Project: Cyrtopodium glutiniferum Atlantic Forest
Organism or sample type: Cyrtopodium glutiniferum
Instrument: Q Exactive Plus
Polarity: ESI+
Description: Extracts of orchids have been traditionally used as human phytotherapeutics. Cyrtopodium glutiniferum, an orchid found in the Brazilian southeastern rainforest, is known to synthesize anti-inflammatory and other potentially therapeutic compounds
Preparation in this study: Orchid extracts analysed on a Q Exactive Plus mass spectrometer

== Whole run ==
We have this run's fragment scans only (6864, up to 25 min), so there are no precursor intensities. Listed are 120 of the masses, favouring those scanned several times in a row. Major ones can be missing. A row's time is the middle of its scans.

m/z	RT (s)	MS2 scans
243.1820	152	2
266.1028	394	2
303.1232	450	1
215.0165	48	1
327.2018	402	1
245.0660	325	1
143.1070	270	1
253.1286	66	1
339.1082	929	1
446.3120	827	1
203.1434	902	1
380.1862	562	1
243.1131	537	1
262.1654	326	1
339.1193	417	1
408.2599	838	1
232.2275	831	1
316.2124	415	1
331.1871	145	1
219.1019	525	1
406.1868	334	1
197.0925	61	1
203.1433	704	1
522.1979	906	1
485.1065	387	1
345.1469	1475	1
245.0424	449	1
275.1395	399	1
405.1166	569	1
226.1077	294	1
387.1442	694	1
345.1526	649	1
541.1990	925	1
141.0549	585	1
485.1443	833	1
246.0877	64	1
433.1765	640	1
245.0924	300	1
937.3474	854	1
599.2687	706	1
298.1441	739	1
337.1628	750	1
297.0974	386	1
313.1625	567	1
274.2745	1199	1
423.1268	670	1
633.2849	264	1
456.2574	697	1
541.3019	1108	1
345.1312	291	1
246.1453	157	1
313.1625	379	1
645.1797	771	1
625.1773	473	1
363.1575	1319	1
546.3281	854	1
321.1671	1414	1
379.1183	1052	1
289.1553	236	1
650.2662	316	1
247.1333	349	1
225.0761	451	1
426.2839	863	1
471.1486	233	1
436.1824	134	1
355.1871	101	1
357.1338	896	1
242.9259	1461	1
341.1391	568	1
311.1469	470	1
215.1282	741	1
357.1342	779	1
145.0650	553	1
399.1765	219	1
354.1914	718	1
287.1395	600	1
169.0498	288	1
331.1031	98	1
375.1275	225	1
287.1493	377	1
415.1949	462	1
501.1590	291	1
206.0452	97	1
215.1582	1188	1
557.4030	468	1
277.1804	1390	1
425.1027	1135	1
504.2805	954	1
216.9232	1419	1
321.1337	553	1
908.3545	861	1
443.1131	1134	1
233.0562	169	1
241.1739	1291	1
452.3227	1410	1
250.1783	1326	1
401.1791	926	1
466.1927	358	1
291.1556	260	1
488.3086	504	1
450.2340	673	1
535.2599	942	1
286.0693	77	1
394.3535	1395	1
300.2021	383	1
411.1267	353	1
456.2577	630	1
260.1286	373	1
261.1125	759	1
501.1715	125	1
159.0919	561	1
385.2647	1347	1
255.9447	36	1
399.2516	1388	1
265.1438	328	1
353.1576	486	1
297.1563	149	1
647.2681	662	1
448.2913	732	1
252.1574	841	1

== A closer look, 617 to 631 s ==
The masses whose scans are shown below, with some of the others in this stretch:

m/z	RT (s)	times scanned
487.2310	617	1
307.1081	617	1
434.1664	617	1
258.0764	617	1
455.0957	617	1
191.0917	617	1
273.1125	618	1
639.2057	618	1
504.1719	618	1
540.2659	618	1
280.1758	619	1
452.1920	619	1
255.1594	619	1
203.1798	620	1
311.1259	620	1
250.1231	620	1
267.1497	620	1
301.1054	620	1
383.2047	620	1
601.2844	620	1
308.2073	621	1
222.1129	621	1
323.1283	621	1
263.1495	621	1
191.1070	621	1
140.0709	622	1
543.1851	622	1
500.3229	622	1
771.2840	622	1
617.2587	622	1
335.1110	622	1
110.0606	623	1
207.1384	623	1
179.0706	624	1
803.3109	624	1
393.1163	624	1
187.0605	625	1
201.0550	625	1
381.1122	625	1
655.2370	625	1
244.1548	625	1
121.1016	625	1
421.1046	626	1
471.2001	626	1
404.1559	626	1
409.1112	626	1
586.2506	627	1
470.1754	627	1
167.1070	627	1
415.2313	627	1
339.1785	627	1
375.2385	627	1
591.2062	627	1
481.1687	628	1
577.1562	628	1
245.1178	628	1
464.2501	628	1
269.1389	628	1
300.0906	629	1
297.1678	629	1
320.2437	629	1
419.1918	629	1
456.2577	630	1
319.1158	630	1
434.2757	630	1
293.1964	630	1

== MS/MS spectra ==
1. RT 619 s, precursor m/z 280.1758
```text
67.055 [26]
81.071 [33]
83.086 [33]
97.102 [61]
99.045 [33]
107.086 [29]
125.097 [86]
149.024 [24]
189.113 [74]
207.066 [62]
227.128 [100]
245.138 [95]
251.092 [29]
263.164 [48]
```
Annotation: Tentatively the lipid MG 9:1;O2 (C12H22O6, [M+NH4]+). (p = 0.50).
Fragment ions:
- m/z 67.055 C5H7+
- m/z 81.071 C6H9+
- m/z 83.086 C6H11+
- m/z 97.102 C7H13+
- m/z 99.045 C5H7O2+
- m/z 107.086 C8H11+
- m/z 125.097 C8H13O+
- m/z 189.113 C9H17O4+
- m/z 227.128 C12H19O4+

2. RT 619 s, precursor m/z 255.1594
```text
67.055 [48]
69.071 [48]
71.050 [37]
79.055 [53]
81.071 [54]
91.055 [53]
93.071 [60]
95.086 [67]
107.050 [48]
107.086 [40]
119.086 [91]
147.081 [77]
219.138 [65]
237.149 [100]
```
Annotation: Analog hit: FA 18:2;O3 | [M+H-H2O]+ | delta -56.0626 | -C4H8. 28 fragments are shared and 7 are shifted. That gives C14H23O4+. The scaffold is a hypothesis.
Fragment ions:
- m/z 67.055 C5H7+
- m/z 69.071 C5H9+
- m/z 79.055 C6H7+
- m/z 81.071 C6H9+
- m/z 91.055 C7H7+
- m/z 93.071 C7H9+
- m/z 95.086 C7H11+
- m/z 107.050 C7H7O+
- m/z 107.086 C8H11+
- m/z 119.086 C9H11+
- m/z 237.149 C14H21O3+

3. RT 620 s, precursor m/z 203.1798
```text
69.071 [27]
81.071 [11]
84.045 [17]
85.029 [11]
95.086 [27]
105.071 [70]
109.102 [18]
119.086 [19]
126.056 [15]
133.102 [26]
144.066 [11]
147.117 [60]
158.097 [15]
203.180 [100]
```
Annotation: Ion formula C15H23+; adduct and structure open. (p = 1.00).
Fragment ions:
- m/z 69.071 C5H9+
- m/z 81.071 C6H9+
- m/z 95.086 C7H11+
- m/z 105.071 C8H9+
- m/z 109.102 C8H13+
- m/z 119.086 C9H11+
- m/z 133.102 C10H13+
- m/z 147.117 C11H15+
- m/z 203.180 C15H23+ (precursor)

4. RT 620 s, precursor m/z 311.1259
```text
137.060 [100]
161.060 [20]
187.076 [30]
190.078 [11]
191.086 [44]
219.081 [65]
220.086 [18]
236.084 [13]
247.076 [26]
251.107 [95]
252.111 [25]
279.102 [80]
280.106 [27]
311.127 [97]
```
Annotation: Formula: undetermined. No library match.

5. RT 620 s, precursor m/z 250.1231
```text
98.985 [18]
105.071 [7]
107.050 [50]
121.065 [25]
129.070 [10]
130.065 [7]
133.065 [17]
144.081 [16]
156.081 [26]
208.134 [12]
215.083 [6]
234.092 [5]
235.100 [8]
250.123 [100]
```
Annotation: Ion C17H16NO+, likely [M+H]+ of C17H15NO; structure open. (p = 0.82).
Fragment ions:
- m/z 105.071 C8H9+
- m/z 107.050 C7H7O+
- m/z 121.065 C8H9O+
- m/z 129.070 C10H9+
- m/z 130.065 C9H8N+
- m/z 133.065 C9H9O+
- m/z 144.081 C10H10N+
- m/z 156.081 C11H10N+
- m/z 234.092 C16H12NO+
- m/z 235.100 C16H13NO+•
- m/z 250.123 C17H16NO+ (precursor)

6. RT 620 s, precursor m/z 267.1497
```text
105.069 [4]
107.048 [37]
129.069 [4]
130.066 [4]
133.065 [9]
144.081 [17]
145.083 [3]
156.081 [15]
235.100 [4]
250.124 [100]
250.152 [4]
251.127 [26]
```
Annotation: Appears at about the same time as scan 5, and together they fit one molecule, C17H15NO, as [M+H]+ there and [M+NH4]+ here. That would make the ion C17H19N2O+.
Fragment ions:
- m/z 130.066 C9H8N+
- m/z 133.065 C9H9O+
- m/z 144.081 C10H10N+
- m/z 156.081 C11H10N+
- m/z 250.124 C17H16NO+

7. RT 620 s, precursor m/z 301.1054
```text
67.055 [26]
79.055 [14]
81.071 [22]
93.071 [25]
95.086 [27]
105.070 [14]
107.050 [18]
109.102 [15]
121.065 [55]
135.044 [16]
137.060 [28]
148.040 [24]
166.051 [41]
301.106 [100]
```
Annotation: Elutes with scan 1, and the two masses fit one molecule, C12H22O6, as [M+NH4]+ there and [M+K]+ here. Going by this scan only: Fragments with one fitting formula: 137.060 C8H9O2+, 121.065 C8H9O+, 109.102 C8H13+, 107.050 C7H7O+, 105.070 C8H9+, 95.086 C7H11+, 93.071 C7H9+, 81.071 C6H9+, 79.055 C6H7+. Formula: undetermined. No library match.

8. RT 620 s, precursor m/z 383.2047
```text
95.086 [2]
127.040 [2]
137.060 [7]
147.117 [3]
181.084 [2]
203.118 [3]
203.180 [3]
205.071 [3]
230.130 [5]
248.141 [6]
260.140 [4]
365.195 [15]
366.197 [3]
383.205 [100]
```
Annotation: Ion C18H32NaO7+, likely [M+Na]+ of C18H32O7; structure open. This scan alone may not settle the call. (p = 0.91).
Fragment ions:
- m/z 95.086 C7H11+
- m/z 127.040 C6H7O3+
- m/z 137.060 C8H9O2+
- m/z 147.117 C11H15+
- m/z 181.084 C8H14NaO3+
- m/z 203.180 C15H23+
- m/z 205.071 C8H13O6+
- m/z 365.195 C18H30NaO6+
- m/z 383.205 C18H32NaO7+ (precursor)

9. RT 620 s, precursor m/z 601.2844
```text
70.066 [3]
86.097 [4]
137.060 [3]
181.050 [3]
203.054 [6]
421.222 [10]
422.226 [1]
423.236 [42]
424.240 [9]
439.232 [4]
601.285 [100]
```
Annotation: Losses from the precursor: C6H12O6 to 421.222. Fragments with one fitting formula: 86.097 C5H12N+. Formula: undetermined. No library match.

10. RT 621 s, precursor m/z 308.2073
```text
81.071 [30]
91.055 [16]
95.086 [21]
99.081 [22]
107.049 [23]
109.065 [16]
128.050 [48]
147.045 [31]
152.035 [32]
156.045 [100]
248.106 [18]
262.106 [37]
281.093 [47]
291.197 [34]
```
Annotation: Fragments with one fitting formula: 107.049 C7H7O+, 99.081 C6H11O+, 95.086 C7H11+, 91.055 C7H7+, 81.071 C6H9+. Formula: undetermined. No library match.

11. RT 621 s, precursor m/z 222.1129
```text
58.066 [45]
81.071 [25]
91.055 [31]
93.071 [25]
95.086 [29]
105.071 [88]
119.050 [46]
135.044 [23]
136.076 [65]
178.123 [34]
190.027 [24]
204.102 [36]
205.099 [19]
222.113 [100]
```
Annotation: Ion formula C12H16NO3+; adduct and structure open. (p = 0.99).
Fragment ions:
- m/z 58.066 C3H8N+
- m/z 81.071 C6H9+
- m/z 91.055 C7H7+
- m/z 93.071 C7H9+
- m/z 95.086 C7H11+
- m/z 105.071 C8H9+
- m/z 119.050 C8H7O+
- m/z 135.044 C8H7O2+
- m/z 136.076 C8H10NO+
- m/z 178.123 C11H16NO+
- m/z 222.113 C12H16NO3+ (precursor)

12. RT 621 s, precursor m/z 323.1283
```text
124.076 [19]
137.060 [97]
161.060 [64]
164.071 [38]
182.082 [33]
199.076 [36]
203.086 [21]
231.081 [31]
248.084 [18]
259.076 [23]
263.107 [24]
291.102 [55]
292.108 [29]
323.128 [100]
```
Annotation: Ion formula C20H19O4+; adduct and structure open. (p = 1.00).
Fragment ions:
- m/z 137.060 C8H9O2+
- m/z 161.060 C10H9O2+
- m/z 199.076 C13H11O2+
- m/z 203.086 C16H11+
- m/z 231.081 C17H11O+
- m/z 248.084 C17H12O2+•
- m/z 259.076 C18H11O2+
- m/z 263.107 C18H15O2+
- m/z 291.102 C19H15O3+
- m/z 323.128 C20H19O4+ (precursor)

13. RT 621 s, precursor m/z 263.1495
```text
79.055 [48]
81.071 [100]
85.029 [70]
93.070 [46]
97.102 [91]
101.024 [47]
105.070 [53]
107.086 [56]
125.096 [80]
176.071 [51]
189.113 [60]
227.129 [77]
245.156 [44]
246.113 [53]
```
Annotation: Elutes with scan 1, and the two masses fit one molecule, C12H22O6, as [M+NH4]+ there and [M+H]+ here. That would make the ion C12H23O6+.
Fragment ions:
- m/z 79.055 C6H7+
- m/z 81.071 C6H9+
- m/z 85.029 C4H5O2+
- m/z 93.070 C7H9+
- m/z 97.102 C7H13+
- m/z 101.024 C4H5O3+
- m/z 105.070 C8H9+
- m/z 107.086 C8H11+
- m/z 125.096 C8H13O+
- m/z 189.113 C9H17O4+
- m/z 227.129 C12H19O4+

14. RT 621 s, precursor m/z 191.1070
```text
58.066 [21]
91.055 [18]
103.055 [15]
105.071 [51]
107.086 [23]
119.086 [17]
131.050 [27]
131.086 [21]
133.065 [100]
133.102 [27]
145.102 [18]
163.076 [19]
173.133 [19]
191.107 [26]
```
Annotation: Ion formula C12H15O2+; adduct and structure open. (p = 1.00).
Fragment ions:
- m/z 91.055 C7H7+
- m/z 103.055 C8H7+
- m/z 105.071 C8H9+
- m/z 107.086 C8H11+
- m/z 119.086 C9H11+
- m/z 131.050 C9H7O+
- m/z 131.086 C10H11+
- m/z 133.065 C9H9O+
- m/z 133.102 C10H13+
- m/z 145.102 C11H13+
- m/z 163.076 C10H11O2+
- m/z 191.107 C12H15O2+ (precursor)

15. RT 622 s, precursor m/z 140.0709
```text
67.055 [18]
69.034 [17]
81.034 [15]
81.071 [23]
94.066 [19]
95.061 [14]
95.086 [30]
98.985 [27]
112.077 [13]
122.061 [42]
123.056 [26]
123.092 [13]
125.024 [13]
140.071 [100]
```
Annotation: Ion formula C7H10NO2+; adduct and structure open. (p = 0.99).
Fragment ions:
- m/z 67.055 C5H7+
- m/z 69.034 C4H5O+
- m/z 81.034 C5H5O+
- m/z 81.071 C6H9+
- m/z 94.066 C6H8N+
- m/z 112.077 C6H10NO+
- m/z 122.061 C7H8NO+
- m/z 140.071 C7H10NO2+ (precursor)

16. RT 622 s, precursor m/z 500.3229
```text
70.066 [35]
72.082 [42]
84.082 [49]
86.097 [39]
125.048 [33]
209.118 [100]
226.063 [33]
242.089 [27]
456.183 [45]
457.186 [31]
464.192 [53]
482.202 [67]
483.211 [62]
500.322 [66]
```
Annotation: Fragments with one fitting formula: 86.097 C5H12N+, 84.082 C5H10N+, 72.082 C4H10N+, 70.066 C4H8N+. Formula: undetermined. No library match.

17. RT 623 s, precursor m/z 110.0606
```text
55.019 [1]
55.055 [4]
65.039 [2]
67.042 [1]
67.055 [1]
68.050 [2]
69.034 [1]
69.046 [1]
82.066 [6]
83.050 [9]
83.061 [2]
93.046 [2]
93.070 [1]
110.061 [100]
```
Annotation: Ion formula C6H8NO+; adduct and structure open. (p = 0.95).
Fragment ions:
- m/z 55.019 C3H3O+
- m/z 55.055 C4H7+
- m/z 65.039 C5H5+
- m/z 67.055 C5H7+
- m/z 68.050 C4H6N+
- m/z 69.034 C4H5O+
- m/z 82.066 C5H8N+
- m/z 83.050 C5H7O+
- m/z 110.061 C6H8NO+ (precursor)

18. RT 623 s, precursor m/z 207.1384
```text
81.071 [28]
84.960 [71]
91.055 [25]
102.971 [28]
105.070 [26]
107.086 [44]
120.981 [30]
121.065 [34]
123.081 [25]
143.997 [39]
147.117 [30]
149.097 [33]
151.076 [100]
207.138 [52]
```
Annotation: Ion formula C13H19O2+; adduct and structure open. (p = 1.00).
Fragment ions:
- m/z 81.071 C6H9+
- m/z 91.055 C7H7+
- m/z 105.070 C8H9+
- m/z 107.086 C8H11+
- m/z 121.065 C8H9O+
- m/z 123.081 C8H11O+
- m/z 147.117 C11H15+
- m/z 149.097 C10H13O+
- m/z 151.076 C9H11O2+
- m/z 207.138 C13H19O2+ (precursor)
Possible structures for C13H18O2 [M+H]+ (probability):
- CC1=CCC2(O1)C(C)=CC(=O)CC2(C)C, p=0.24
- 4-Oxo-b-ionone, CC(=O)C=CC1=C(C)C(=O)CCC1(C)C, p=0.05
- 3,5,5-trimethyl-4-[(E)-3-oxobut-1-enyl]cyclohex-3-en-1-one, CC(=O)C=CC1=C(C)CC(=O)CC1(C)C, p=0.04
- something else, p=0.67

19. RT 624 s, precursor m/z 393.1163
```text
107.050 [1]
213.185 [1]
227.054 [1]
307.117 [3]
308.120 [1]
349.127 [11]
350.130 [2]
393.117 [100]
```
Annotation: Ion C17H22NaO9+, likely [M+Na]+ of C17H22O9; structure open. (p = 0.98). Likely class: Organooxygen compounds.
Fragment ions:
- m/z 107.050 C7H7O+
- m/z 227.054 C8H12NaO6+
- m/z 307.117 C14H20NaO6+
- m/z 349.127 C16H22NaO7+
- m/z 393.117 C17H22NaO9+ (precursor)
Possible structures for C17H22O9 [M+Na]+ (probability):
- O=C(O)CC(=O)OCC1OC(OCCc2ccccc2)C(O)C(O)C1O (in silico), p=0.16
- something else, p=0.84

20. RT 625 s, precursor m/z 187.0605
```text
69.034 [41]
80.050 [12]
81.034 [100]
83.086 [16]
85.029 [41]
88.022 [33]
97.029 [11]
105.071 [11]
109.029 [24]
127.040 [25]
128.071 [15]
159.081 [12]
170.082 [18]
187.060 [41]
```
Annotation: Ion formula C8H11O5+; adduct and structure open. (p = 0.94).
Fragment ions:
- m/z 69.034 C4H5O+
- m/z 81.034 C5H5O+
- m/z 85.029 C4H5O2+
- m/z 97.029 C5H5O2+
- m/z 109.029 C6H5O2+
- m/z 127.040 C6H7O3+
- m/z 187.060 C8H11O5+ (precursor)
Possible structures for C8H12O6 [M+H-H2O]+ (probability):
- CC(=O)OC1C(O)C2COC(O2)C1O, p=0.13
- CC(=O)OC1C2OCC(O2)C(O)C1O, p=0.12
- something else, p=0.75

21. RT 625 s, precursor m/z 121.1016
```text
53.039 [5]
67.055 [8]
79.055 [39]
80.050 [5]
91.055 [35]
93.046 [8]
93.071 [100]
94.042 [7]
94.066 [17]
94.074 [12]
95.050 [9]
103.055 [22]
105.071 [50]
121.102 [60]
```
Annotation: Ion formula C9H13+; adduct and structure open. (p = 0.96).
Fragment ions:
- m/z 53.039 C4H5+
- m/z 67.055 C5H7+
- m/z 79.055 C6H7+
- m/z 91.055 C7H7+
- m/z 93.071 C7H9+
- m/z 105.071 C8H9+
- m/z 121.102 C9H13+ (precursor)

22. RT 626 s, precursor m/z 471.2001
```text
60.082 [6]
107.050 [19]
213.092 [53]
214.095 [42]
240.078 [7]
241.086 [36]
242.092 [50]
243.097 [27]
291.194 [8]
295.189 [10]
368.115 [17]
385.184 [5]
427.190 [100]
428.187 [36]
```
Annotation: Fragments with one fitting formula: 107.050 C7H7O+, 60.082 C3H10N+. Formula: undetermined. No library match.

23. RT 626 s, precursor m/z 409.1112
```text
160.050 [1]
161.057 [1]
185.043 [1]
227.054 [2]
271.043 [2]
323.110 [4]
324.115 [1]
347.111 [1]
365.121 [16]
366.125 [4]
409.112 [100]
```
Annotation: Ion C17H22NaO10+, likely [M+Na]+ of C17H22O10; structure open.

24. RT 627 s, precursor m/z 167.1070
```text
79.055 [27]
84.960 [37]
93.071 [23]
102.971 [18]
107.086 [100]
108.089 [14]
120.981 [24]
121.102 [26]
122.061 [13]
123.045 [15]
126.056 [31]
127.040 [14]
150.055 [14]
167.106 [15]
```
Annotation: Ion C10H15O2+, likely [M+H]+ of C10H14O2; structure open. (p = 0.87).
Fragment ions:
- m/z 79.055 C6H7+
- m/z 93.071 C7H9+
- m/z 107.086 C8H11+
- m/z 121.102 C9H13+
- m/z 123.045 C7H7O2+
- m/z 167.106 C10H15O2+ (precursor)

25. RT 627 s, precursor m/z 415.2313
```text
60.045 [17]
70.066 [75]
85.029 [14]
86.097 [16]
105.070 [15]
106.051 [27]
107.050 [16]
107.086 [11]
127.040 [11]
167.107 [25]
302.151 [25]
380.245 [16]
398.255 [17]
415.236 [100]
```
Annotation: Fragments with one fitting formula: 127.040 C6H7O3+, 107.086 C8H11+, 107.050 C7H7O+, 106.051 C3H8NO3+, 105.070 C8H9+, 86.097 C5H12N+, 85.029 C4H5O2+. Formula: undetermined. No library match.

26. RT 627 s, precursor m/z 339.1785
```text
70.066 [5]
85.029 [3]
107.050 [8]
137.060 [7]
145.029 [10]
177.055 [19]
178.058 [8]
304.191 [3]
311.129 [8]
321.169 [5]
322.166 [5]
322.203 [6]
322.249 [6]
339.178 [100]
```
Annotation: Losses from the precursor: H2O to 321.169. Fragments with one fitting formula: 107.050 C7H7O+, 85.029 C4H5O2+, 70.066 C4H8N+. Formula: undetermined. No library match.

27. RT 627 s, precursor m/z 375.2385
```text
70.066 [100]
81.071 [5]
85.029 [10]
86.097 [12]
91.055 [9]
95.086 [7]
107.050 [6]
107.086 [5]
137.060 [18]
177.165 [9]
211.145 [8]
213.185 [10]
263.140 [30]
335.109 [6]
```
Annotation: Losses from the precursor: C6H10O5 to 213.185. Fragments with one fitting formula: 107.086 C8H11+, 107.050 C7H7O+, 95.086 C7H11+, 91.055 C7H7+, 86.097 C5H12N+, 85.029 C4H5O2+, 81.071 C6H9+. Formula: undetermined. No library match.

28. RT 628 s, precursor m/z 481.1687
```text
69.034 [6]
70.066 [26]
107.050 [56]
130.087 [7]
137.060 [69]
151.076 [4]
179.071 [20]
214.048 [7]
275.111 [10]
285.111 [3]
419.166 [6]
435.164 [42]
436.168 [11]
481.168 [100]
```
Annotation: Losses from the precursor: CH2O2 to 435.164. Fragments with one fitting formula: 130.087 C6H12NO2+, 107.050 C7H7O+, 69.034 C4H5O+. Formula: undetermined. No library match.

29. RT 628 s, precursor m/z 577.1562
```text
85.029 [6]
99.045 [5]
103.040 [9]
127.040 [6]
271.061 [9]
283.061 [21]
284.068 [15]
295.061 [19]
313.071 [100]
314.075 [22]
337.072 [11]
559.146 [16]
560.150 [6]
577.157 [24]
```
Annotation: Tentatively Vitexin 6''-(3-hydroxy-3-methylglutarate), CC(O)(CC(=O)O)CC(=O)OCC1OC(c2c(O)cc(O)c3c(=O)cc(-c4ccc(O)cc4)oc23)C(O)C(O)C1O or a related isomer (C27H28O14, [M+H]+). (p = 0.51). Likely class: Flavonoids.
Fragment ions:
- m/z 85.029 C4H5O2+
- m/z 99.045 C5H7O2+
- m/z 103.040 C4H7O3+
- m/z 127.040 C6H7O3+
- m/z 271.061 C15H11O5+
- m/z 283.061 C16H11O5+
- m/z 295.061 C17H11O5+
- m/z 313.071 C17H13O6+
- m/z 337.072 C19H13O6+
- m/z 559.146 C27H27O13+
- m/z 577.157 C27H29O14+ (precursor)
Possible structures for C27H28O14 [M+H]+ (probability):
- Vitexin 6''-(3-hydroxy-3-methylglutarate), CC(O)(CC(=O)O)CC(=O)OCC1OC(c2c(O)cc(O)c3c(=O)cc(-c4ccc(O)cc4)oc23)C(O)C(O)C1O, p=0.34
- something else, p=0.66

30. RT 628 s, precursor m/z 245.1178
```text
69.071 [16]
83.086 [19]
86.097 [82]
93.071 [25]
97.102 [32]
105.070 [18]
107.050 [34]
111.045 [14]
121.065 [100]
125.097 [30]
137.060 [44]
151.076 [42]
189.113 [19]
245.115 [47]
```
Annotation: Fragments with one fitting formula: 125.097 C8H13O+, 121.065 C8H9O+, 111.045 C6H7O2+, 107.050 C7H7O+, 105.070 C8H9+, 97.102 C7H13+, 93.071 C7H9+, 86.097 C5H12N+, 83.086 C6H11+, 69.071 C5H9+. Formula: undetermined. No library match.

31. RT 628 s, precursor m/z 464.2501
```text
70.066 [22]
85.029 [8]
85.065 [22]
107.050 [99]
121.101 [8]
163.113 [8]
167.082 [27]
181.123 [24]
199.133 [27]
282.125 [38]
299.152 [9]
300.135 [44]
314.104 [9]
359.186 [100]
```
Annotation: Ion formula probably C21H38NO10+. The call may need more than this one scan.

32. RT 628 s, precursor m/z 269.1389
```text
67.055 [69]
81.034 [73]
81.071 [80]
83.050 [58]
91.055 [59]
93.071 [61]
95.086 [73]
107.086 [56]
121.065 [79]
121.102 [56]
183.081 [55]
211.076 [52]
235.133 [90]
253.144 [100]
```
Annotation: Ion C14H21O5+, likely [M+H]+ of C14H20O5; structure open. (p = 0.78).
Fragment ions:
- m/z 67.055 C5H7+
- m/z 81.034 C5H5O+
- m/z 81.071 C6H9+
- m/z 83.050 C5H7O+
- m/z 91.055 C7H7+
- m/z 93.071 C7H9+
- m/z 95.086 C7H11+
- m/z 107.086 C8H11+
- m/z 121.065 C8H9O+
- m/z 121.102 C9H13+
- m/z 183.081 C13H11O+

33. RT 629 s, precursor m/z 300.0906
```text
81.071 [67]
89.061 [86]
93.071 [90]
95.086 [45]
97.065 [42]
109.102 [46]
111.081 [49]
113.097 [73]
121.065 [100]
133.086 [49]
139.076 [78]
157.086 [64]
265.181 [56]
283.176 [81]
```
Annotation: Ranked ion formulas (unconfirmed): C13H18NO5S+, score 0.75. The first would be C13H17NO5S as [M+H]+. If C13H18NO5S+: fragments: 157.086 C8H13O3+, 139.076 C8H11O2+, 133.086 C6H13O3+, 121.065 C8H9O+, 113.097 C7H13O+, 111.081 C7H11O+, 109.102 C8H13+, 97.065 C6H9O+, 95.086 C7H11+, 93.071 C7H9+, 89.061 C4H9O2+, 81.071 C6H9+. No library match.

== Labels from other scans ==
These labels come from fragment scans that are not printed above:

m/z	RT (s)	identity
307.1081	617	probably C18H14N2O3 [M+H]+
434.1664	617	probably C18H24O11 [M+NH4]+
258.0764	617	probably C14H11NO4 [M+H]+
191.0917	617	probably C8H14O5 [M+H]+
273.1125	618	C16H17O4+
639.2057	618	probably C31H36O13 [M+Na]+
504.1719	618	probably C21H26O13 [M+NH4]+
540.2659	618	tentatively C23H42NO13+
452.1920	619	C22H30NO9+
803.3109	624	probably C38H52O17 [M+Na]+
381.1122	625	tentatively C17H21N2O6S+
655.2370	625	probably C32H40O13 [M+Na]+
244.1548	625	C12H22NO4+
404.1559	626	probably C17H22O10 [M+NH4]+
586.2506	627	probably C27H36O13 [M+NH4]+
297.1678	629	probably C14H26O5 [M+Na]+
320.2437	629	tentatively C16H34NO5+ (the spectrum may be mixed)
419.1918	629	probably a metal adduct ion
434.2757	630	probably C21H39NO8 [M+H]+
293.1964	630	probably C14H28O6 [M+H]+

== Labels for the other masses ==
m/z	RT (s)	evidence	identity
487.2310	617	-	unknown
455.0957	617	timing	probably [M+K]+ of the molecule that gives 434.1664 (C18H24O11)
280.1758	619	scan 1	tentatively MG 9:1;O2, C12H22O6 [M+NH4]+
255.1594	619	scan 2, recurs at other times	C14H23O4+ (perhaps background, or a peak's tail)
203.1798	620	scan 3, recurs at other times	C15H23+ (perhaps background, or a peak's tail)
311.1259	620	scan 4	unknown
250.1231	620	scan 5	probably C17H15NO [M+H]+
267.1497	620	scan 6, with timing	probably [M+NH4]+ of the molecule that gives 250.1231 (C17H15NO)
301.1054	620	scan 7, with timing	probably [M+K]+ of the molecule that gives 280.1758 (tentatively MG 9:1;O2)
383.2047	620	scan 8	probably C18H32O7 [M+Na]+
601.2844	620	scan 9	unknown
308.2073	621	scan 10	unknown
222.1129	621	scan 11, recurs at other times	C12H16NO3+ (perhaps background, or a peak's tail)
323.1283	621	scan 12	C20H19O4+
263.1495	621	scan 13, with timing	probably [M+H]+ of the molecule that gives 280.1758 (tentatively MG 9:1;O2)
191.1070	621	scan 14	C12H15O2+
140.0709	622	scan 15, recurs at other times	C7H10NO2+ (perhaps background, or a peak's tail)
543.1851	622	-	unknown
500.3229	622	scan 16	unknown
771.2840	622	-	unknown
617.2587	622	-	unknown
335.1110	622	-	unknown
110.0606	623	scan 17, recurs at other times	C6H8NO+ (perhaps background, or a peak's tail)
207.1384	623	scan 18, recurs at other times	C13H19O2+ (perhaps background, or a peak's tail)
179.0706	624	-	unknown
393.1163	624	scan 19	probably C17H22O9 [M+Na]+
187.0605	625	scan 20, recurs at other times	C8H11O5+ (perhaps background, or a peak's tail)
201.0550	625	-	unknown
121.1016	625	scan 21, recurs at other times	C9H13+ (perhaps background, or a peak's tail)
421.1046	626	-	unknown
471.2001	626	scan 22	unknown
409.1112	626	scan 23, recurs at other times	probably C17H22O10 [M+Na]+ (perhaps background, or a peak's tail)
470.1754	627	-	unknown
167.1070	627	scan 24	probably C10H14O2 [M+H]+
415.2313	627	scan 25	unknown
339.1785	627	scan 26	unknown
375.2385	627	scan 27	unknown
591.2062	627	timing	probably [M+Na]+ of the molecule that gives 586.2506 (C27H36O13)
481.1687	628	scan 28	unknown
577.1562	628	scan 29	tentatively Vitexin 6''-(3-hydroxy-3-methylglutarate) or an isomer, C27H28O14 [M+H]+
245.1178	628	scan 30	unknown
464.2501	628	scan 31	tentatively C21H38NO10+
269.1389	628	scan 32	probably C14H20O5 [M+H]+
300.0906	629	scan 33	unknown
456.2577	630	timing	probably [M+Na]+ of the molecule that gives 434.2757 (C21H39NO8)
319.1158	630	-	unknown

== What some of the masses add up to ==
- At 617 s, 2 masses probably come from one molecule, C18H24O11: 434.1664 [M+NH4]+ and 455.0957 [M+K]+.
- At 619 s, 3 masses probably come from one molecule, tentatively MG 9:1;O2 (C12H22O6): 280.1758 [M+NH4]+, 263.1495 [M+H]+ and 301.1054 [M+K]+.
- At 620 s, 2 masses probably come from one molecule, C17H15NO: 250.1231 [M+H]+ and 267.1497 [M+NH4]+.
- At 627 s, 2 masses probably come from one molecule, C27H36O13: 586.2506 [M+NH4]+ and 591.2062 [M+Na]+.
- At 630 s, 2 masses probably come from one molecule, C21H39NO8: 434.2757 [M+H]+ and 456.2577 [M+Na]+.